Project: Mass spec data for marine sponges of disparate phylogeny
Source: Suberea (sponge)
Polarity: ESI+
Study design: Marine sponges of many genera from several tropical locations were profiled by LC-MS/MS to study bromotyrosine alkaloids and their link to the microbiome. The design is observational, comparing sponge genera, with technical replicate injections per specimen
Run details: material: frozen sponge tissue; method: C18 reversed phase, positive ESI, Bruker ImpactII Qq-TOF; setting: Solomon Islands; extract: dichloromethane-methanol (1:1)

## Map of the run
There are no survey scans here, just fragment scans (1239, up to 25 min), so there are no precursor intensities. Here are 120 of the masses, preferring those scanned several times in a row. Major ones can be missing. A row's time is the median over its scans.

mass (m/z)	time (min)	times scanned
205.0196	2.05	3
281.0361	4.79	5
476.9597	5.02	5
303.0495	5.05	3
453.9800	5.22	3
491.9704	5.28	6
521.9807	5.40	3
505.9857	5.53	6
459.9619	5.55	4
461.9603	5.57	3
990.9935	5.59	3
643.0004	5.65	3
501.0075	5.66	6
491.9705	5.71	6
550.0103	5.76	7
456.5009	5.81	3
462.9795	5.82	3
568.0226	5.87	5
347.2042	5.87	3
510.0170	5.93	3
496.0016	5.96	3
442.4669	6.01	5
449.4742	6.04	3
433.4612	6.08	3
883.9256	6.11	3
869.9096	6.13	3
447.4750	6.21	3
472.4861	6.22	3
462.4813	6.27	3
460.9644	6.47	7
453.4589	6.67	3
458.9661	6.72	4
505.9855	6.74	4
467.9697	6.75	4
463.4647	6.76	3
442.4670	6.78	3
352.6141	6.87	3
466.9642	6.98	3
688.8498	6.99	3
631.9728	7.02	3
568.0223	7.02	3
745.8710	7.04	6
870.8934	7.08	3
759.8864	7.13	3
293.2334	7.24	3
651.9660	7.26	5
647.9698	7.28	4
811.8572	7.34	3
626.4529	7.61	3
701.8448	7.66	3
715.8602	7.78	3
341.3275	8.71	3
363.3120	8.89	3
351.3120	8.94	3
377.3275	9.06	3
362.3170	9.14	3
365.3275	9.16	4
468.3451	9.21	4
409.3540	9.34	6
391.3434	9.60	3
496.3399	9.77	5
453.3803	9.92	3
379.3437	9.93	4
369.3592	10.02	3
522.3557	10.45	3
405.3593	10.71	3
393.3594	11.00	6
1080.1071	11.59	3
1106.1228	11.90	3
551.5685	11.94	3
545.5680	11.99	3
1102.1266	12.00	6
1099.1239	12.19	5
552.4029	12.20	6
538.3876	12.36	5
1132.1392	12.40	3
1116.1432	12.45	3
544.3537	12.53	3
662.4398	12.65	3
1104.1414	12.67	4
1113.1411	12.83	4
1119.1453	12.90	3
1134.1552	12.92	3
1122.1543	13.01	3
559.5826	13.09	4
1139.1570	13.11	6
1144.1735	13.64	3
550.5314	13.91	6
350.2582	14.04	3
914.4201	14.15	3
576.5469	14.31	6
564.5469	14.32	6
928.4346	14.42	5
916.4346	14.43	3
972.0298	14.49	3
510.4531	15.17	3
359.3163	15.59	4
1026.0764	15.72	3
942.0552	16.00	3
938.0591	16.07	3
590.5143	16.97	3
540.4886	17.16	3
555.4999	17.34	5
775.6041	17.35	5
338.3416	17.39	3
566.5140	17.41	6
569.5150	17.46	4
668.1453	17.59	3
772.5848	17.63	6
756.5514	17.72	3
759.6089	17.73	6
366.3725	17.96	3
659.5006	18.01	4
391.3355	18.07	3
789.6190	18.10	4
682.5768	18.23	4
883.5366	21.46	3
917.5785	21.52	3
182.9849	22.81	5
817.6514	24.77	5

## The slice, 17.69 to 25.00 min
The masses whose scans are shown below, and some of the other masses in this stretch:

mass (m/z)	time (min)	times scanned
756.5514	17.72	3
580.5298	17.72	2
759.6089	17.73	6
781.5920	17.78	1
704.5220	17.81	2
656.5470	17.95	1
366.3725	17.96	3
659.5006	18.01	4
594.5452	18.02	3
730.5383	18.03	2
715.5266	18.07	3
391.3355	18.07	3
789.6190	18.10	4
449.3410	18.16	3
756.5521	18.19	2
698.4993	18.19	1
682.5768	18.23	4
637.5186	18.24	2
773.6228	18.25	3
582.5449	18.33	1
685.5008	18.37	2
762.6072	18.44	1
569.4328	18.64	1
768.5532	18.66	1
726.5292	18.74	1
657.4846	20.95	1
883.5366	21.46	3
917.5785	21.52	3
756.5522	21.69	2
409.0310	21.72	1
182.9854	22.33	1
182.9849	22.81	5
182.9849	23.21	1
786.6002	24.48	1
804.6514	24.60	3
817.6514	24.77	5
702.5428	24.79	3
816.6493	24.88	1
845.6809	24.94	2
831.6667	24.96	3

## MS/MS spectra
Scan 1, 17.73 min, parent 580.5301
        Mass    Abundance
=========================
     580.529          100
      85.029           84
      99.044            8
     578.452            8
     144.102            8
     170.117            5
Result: Ranked ion formulas (unconfirmed): C36H70NO4+ 0.86. Assuming C36H70NO4+: fragments: 170.117 C9H16NO2+, 99.044 C5H7O2+, 85.029 C4H5O2+.

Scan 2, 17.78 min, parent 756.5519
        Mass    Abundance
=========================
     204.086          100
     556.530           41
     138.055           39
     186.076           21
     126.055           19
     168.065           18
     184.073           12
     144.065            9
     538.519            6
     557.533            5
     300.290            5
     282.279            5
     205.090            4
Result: Ion C42H79NO8P+, likely [M+H]+ of C42H78NO8P; structure open. A better scan would help confirm this.
Assigned peaks: 126.055 C6H8NO2+ | 138.055 C7H8NO2+ | 144.065 C6H10NO3+ | 168.065 C8H10NO3+ | 184.073 C5H15NO4P+ | 186.076 C8H12NO4+ | 204.086 C8H14NO5+ | 282.279 C18H36NO+ | 300.290 C18H38NO2+ | 538.519 C34H68NO3+ | 556.530 C34H70NO4+

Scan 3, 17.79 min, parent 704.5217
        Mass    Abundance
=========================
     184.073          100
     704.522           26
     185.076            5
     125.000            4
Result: Ion C38H75NO8P+, likely [M+H]+ of C38H74NO8P; structure open.
Assigned peaks: 184.073 C5H15NO4P+ | 704.522 C38H75NO8P+ (precursor)

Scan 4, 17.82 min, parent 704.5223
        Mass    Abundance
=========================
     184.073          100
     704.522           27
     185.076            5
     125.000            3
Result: Ion C38H75NO8P+, likely [M+H]+ of C38H74NO8P; structure open. Likely class: Glycerophospholipids.
Assigned peaks: 184.073 C5H15NO4P+ | 704.522 C38H75NO8P+ (precursor)

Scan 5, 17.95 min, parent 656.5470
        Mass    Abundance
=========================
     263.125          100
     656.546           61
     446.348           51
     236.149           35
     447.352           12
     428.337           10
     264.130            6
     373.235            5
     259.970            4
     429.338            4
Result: Composition C38H74NO7+; not identified further.

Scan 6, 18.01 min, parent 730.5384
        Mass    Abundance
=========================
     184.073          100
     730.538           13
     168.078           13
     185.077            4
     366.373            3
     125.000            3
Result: [M+H]+ of PC 32:2, C40H76NO8P (rule-based lipid annotation).
Assigned peaks: 168.078 C5H15NO3P+ | 184.073 C5H15NO4P+ | 730.538 C40H77NO8P+ (precursor)

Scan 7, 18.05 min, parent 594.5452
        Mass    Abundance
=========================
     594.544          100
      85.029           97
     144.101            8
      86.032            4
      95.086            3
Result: Ranked ion formulas (unconfirmed): C37H72NO4+ 0.87. Assuming C37H72NO4+: assigned ions: 144.101 C7H14NO2+, 85.029 C4H5O2+.

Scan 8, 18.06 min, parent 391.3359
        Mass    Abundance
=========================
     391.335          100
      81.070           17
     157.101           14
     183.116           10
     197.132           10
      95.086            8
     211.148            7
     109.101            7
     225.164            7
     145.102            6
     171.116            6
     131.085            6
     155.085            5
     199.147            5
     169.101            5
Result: Composition C29H43+; not identified further. Likely class: Steroids and steroid derivatives.
Assigned peaks: 81.070 C6H9+ | 95.086 C7H11+ | 109.101 C8H13+ | 145.102 C11H13+ | 155.085 C12H11+ | 157.101 C12H13+ | 169.101 C13H13+ | 197.132 C15H17+ | 211.148 C16H19+ | 225.164 C17H21+ | 391.335 C29H43+ (precursor)

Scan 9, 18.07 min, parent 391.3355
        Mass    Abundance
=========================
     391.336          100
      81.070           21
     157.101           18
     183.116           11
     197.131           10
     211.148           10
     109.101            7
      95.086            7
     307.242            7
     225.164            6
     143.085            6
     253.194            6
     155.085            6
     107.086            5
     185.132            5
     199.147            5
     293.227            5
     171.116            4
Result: Composition C29H43+; not identified further. Likely class: Steroids and steroid derivatives.
Assigned peaks: 81.070 C6H9+ | 95.086 C7H11+ | 107.086 C8H11+ | 109.101 C8H13+ | 155.085 C12H11+ | 157.101 C12H13+ | 211.148 C16H19+ | 225.164 C17H21+ | 293.227 C22H29+ loss of C7H14 | 307.242 C23H31+ loss of C6H12 | 391.336 C29H43+ (precursor)

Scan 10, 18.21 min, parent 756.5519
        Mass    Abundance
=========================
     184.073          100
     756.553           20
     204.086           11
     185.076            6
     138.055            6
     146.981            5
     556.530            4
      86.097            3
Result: Ion C42H79NO8P+, likely [M+H]+ of C42H78NO8P; structure open. Likely class: Glycerophospholipids.
Assigned peaks: 138.055 C7H8NO2+ | 204.086 C8H14NO5+ | 556.530 C34H70NO4+ | 756.553 C42H79NO8P+ (precursor)

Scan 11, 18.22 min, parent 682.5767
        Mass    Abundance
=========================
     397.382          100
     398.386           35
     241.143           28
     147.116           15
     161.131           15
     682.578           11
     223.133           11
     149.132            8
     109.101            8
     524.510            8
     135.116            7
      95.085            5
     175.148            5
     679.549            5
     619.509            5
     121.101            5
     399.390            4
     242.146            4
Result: Small ions: 109.101 C8H13+, 95.085 C7H11+.

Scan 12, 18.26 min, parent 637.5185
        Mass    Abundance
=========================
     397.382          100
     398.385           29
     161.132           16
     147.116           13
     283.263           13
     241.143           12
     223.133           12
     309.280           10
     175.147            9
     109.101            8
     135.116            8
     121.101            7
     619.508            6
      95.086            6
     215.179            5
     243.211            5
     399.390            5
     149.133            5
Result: Small ions: 121.101 C9H13+, 109.101 C8H13+, 95.086 C7H11+.

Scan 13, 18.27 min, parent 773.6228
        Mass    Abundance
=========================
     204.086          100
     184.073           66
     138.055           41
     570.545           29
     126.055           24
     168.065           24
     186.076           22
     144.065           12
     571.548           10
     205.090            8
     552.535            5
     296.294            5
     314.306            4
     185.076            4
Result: Mass differences fit C8H13NO5 to 570.545. Small ions: 144.065 C6H10NO3+.

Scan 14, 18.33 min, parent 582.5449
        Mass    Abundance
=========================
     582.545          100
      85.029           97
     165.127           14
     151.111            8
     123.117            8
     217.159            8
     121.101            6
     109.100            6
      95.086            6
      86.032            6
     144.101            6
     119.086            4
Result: Ion formula probably C36H72NO4+.
Assigned peaks: 85.029 C4H5O2+ | 95.086 C7H11+ | 119.086 C9H11+ | 121.101 C9H13+ | 123.117 C9H15+ | 165.127 C11H17O+ | 217.159 C15H21O+ | 582.545 C36H72NO4+ (precursor)

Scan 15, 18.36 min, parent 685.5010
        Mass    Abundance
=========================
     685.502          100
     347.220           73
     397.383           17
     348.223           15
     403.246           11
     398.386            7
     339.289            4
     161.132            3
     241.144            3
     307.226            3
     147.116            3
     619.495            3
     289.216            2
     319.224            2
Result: Ion formula probably C40H70NaO7+.
Assigned peaks: 161.132 C12H17+ | 241.144 C13H21O4+ | 347.220 C19H32NaO4+ | 403.246 C22H36NaO5+ | 685.502 C40H70NaO7+ (precursor)

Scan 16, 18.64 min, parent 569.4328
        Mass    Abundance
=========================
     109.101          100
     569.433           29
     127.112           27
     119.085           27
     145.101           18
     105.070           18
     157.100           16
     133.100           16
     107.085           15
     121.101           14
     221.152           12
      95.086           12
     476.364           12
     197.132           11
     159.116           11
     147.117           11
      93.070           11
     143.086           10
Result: Ion C40H57O2+, likely [M+H]+ of C40H56O2; structure open.
Assigned peaks: 93.070 C7H9+ | 95.086 C7H11+ | 105.070 C8H9+ | 107.085 C8H11+ | 109.101 C8H13+ | 119.085 C9H11+ | 121.101 C9H13+ | 127.112 C8H15O+ | 143.086 C11H11+ | 147.117 C11H15+ | 569.433 C40H57O2+ (precursor)

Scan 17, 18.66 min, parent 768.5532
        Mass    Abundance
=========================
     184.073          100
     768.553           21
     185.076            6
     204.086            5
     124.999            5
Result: Composition C43H79NO8P+; not identified further. Likely class: Glycerophospholipids.

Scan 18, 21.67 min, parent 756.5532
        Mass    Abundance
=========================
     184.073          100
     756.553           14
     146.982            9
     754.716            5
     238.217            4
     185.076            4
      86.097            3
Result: Composition C42H79NO8P+; not identified further. Likely class: Glycerophospholipids.
Assigned peaks: 238.217 C15H28NO+ | 756.553 C42H79NO8P+ (precursor)

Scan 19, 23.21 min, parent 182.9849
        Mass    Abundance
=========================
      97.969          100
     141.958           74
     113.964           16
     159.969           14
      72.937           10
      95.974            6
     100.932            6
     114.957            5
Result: Likely inorganic or metal-containing ion.

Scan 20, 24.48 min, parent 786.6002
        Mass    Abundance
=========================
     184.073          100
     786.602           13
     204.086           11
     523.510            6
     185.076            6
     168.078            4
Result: Level 3: PC 36:2 | C44H84NO8P | [M+H]+.
Assigned peaks: 184.073 C5H15NO4P+ | 523.510 C34H67O3+ | 786.602 C44H85NO8P+ (precursor)

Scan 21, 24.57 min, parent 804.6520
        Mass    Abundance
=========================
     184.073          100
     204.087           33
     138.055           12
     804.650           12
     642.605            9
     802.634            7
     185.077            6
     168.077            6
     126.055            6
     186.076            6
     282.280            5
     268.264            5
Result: PC 37:0, C45H90NO8P, [M+H]+; phosphatidylcholine by its class-specific fragments.
Assigned peaks: 126.055 C6H8NO2+ | 138.055 C7H8NO2+ | 184.073 C5H15NO4P+ | 204.087 C8H14NO5+ | 268.264 C17H34NO+ | 282.280 C18H36NO+ | 642.605 C39H80NO5+ | 804.650 C45H91NO8P+ (precursor)

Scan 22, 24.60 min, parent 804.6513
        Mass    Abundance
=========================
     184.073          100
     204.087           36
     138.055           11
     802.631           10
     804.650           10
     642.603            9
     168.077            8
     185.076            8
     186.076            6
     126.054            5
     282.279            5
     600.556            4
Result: PC 37:0, C45H90NO8P, [M+H]+; phosphatidylcholine by its class-specific fragments.
Assigned peaks: 138.055 C7H8NO2+ | 184.073 C5H15NO4P+ | 204.087 C8H14NO5+ | 282.279 C18H36NO+ | 600.556 C36H74NO5+ | 642.603 C39H80NO5+ | 804.650 C45H91NO8P+ (precursor)

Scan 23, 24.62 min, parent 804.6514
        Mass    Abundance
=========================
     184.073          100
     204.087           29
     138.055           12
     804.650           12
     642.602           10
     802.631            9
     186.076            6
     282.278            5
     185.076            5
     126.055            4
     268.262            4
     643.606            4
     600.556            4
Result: phosphatidylcholine; PC 37:0; C45H90NO8P; [M+H]+.
Assigned peaks: 126.055 C6H8NO2+ | 138.055 C7H8NO2+ | 184.073 C5H15NO4P+ | 204.087 C8H14NO5+ | 804.650 C45H91NO8P+ (precursor)

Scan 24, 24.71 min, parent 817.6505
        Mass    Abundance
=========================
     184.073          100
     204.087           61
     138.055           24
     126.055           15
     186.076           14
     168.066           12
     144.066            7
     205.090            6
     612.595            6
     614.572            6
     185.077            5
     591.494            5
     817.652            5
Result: Small ions: 168.066 C8H10NO3+, 144.066 C6H10NO3+, 126.055 C6H8NO2+.

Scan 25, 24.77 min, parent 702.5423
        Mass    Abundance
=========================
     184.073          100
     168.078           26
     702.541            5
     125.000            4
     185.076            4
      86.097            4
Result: Composition C39H77NO7P+; not identified further.
Assigned peaks: 125.000 C2H6O4P+ | 168.078 C5H15NO3P+ | 184.073 C5H15NO4P+ | 702.541 C39H77NO7P+ (precursor)

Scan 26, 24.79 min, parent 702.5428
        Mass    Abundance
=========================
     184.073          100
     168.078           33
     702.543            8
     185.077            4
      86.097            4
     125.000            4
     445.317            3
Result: Composition C39H77NO7P+; not identified further. Likely class: Glycerophospholipids.
Assigned peaks: 168.078 C5H15NO3P+ | 184.073 C5H15NO4P+ | 702.543 C39H77NO7P+ (precursor)

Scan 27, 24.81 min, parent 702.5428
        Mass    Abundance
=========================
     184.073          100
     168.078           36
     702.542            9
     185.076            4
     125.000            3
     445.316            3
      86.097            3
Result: Composition C39H77NO7P+; not identified further.
Assigned peaks: 168.078 C5H15NO3P+ | 184.073 C5H15NO4P+ | 702.542 C39H77NO7P+ (precursor)

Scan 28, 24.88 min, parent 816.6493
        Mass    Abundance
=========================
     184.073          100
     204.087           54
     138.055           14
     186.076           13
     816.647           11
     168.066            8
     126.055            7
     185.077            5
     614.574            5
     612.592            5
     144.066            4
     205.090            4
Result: Level 3: PC 38:1 | C46H90NO8P | [M+H]+.
Assigned peaks: 126.055 C6H8NO2+ | 138.055 C7H8NO2+ | 144.066 C6H10NO3+ | 168.066 C8H10NO3+ | 184.073 C5H15NO4P+ | 204.087 C8H14NO5+ | 612.592 C38H78NO4+ | 614.574 C37H76NO5+ | 816.647 C46H91NO8P+ (precursor)

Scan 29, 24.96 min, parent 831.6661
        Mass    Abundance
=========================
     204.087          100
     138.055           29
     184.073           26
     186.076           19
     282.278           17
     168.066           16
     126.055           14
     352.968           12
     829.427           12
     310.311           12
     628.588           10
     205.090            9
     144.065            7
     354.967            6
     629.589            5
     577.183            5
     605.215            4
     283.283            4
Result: Tentatively CCCCCCCCCCCCCCCCCCCCC(O)C(=O)NC(COC1OC(CO)C(O)C(O)C1NC(C)=O)C(O)C(O)CCCCCCCCCC(C)C or a related isomer (C46H90N2O10, [M+H]+). Likely class: Organooxygen compounds.
Possible structures for C46H90N2O10 [M+H]+ (probability): 5% CCCCCCCCCCCCCCCCCCCCC(O)C(=O)NC(COC1OC(CO)C(O)C(O)C1NC(C)=O)C(O)C(O)CCCCCCCCCC(C)C | 4% CCCCCCCCCCCCCCCCCCCC(O)C(=O)NC(COC1OC(CO)C(O)C(O)C1NC(C)=O)C(O)C(O)CCCCCCCCCCC(C)C (in silico) | 3% CCCCCCCCCCCCCCCCCCC(O)C(=O)NC(COC1OC(CO)C(O)C(O)C1NC(C)=O)C(O)C(O)CCCCCCCCCCCC(C)C (in silico) | 88% something else
Assigned peaks: 126.055 C6H8NO2+ | 138.055 C7H8NO2+ | 144.065 C6H10NO3+ | 168.066 C8H10NO3+ | 186.076 C8H12NO4+ | 204.087 C8H14NO5+ | 310.311 C20H40NO+ | 628.588 C38H78NO5+

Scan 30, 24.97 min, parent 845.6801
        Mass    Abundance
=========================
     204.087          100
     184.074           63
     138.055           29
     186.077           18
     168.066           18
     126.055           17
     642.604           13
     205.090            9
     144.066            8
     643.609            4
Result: Mass differences fit C8H13NO5 to 642.604. Small ions: 168.066 C8H10NO3+, 144.066 C6H10NO3+.

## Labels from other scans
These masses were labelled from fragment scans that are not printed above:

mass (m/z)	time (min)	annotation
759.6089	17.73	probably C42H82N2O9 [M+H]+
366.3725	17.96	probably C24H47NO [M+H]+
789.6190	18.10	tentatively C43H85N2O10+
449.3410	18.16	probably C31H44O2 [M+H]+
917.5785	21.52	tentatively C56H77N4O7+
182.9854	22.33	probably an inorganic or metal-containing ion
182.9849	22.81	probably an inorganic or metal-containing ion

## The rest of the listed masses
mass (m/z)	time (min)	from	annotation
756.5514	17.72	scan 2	probably C42H78NO8P [M+H]+
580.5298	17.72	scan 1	no label
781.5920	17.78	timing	probably [M+Na]+ of the molecule that gives 759.6089 (C42H82N2O9)
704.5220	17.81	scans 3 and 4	probably C38H74NO8P [M+H]+
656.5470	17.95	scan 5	probably C38H74NO7+
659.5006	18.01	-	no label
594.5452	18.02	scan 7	no label
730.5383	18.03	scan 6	PC 32:2, C40H76NO8P [M+H]+
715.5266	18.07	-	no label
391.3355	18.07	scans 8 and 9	C29H43+
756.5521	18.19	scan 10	probably C42H78NO8P [M+H]+
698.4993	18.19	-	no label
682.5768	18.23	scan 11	no label
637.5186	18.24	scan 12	no label
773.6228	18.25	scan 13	no label
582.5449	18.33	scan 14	tentatively C36H72NO4+
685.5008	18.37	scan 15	tentatively C40H70NaO7+
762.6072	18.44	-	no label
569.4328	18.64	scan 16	probably C40H56O2 [M+H]+
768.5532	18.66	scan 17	C43H79NO8P+
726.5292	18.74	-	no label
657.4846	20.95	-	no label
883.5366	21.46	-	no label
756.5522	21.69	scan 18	C42H79NO8P+
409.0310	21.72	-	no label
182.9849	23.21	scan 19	probably an inorganic or metal-containing ion
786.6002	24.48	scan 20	PC 36:2, C44H84NO8P [M+H]+
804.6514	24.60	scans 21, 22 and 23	PC 37:0, C45H90NO8P [M+H]+
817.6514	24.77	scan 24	no label
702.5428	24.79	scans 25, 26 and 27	C39H77NO7P+
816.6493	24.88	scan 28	PC 38:1, C46H90NO8P [M+H]+
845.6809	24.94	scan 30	no label
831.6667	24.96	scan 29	tentatively CCCCCCCCCCCCCCCCCCCCC(O)C(=O)NC(COC1OC(CO)C(O)C(O)C1NC(C)=O)C(O)C(O)CCCCCCCCCC(C)C or an isomer, C46H90N2O10 [M+H]+

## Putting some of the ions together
- At 17.73 min, 2 masses probably come from one molecule, C42H82N2O9: 759.6089 [M+H]+ and 781.5920 [M+Na]+.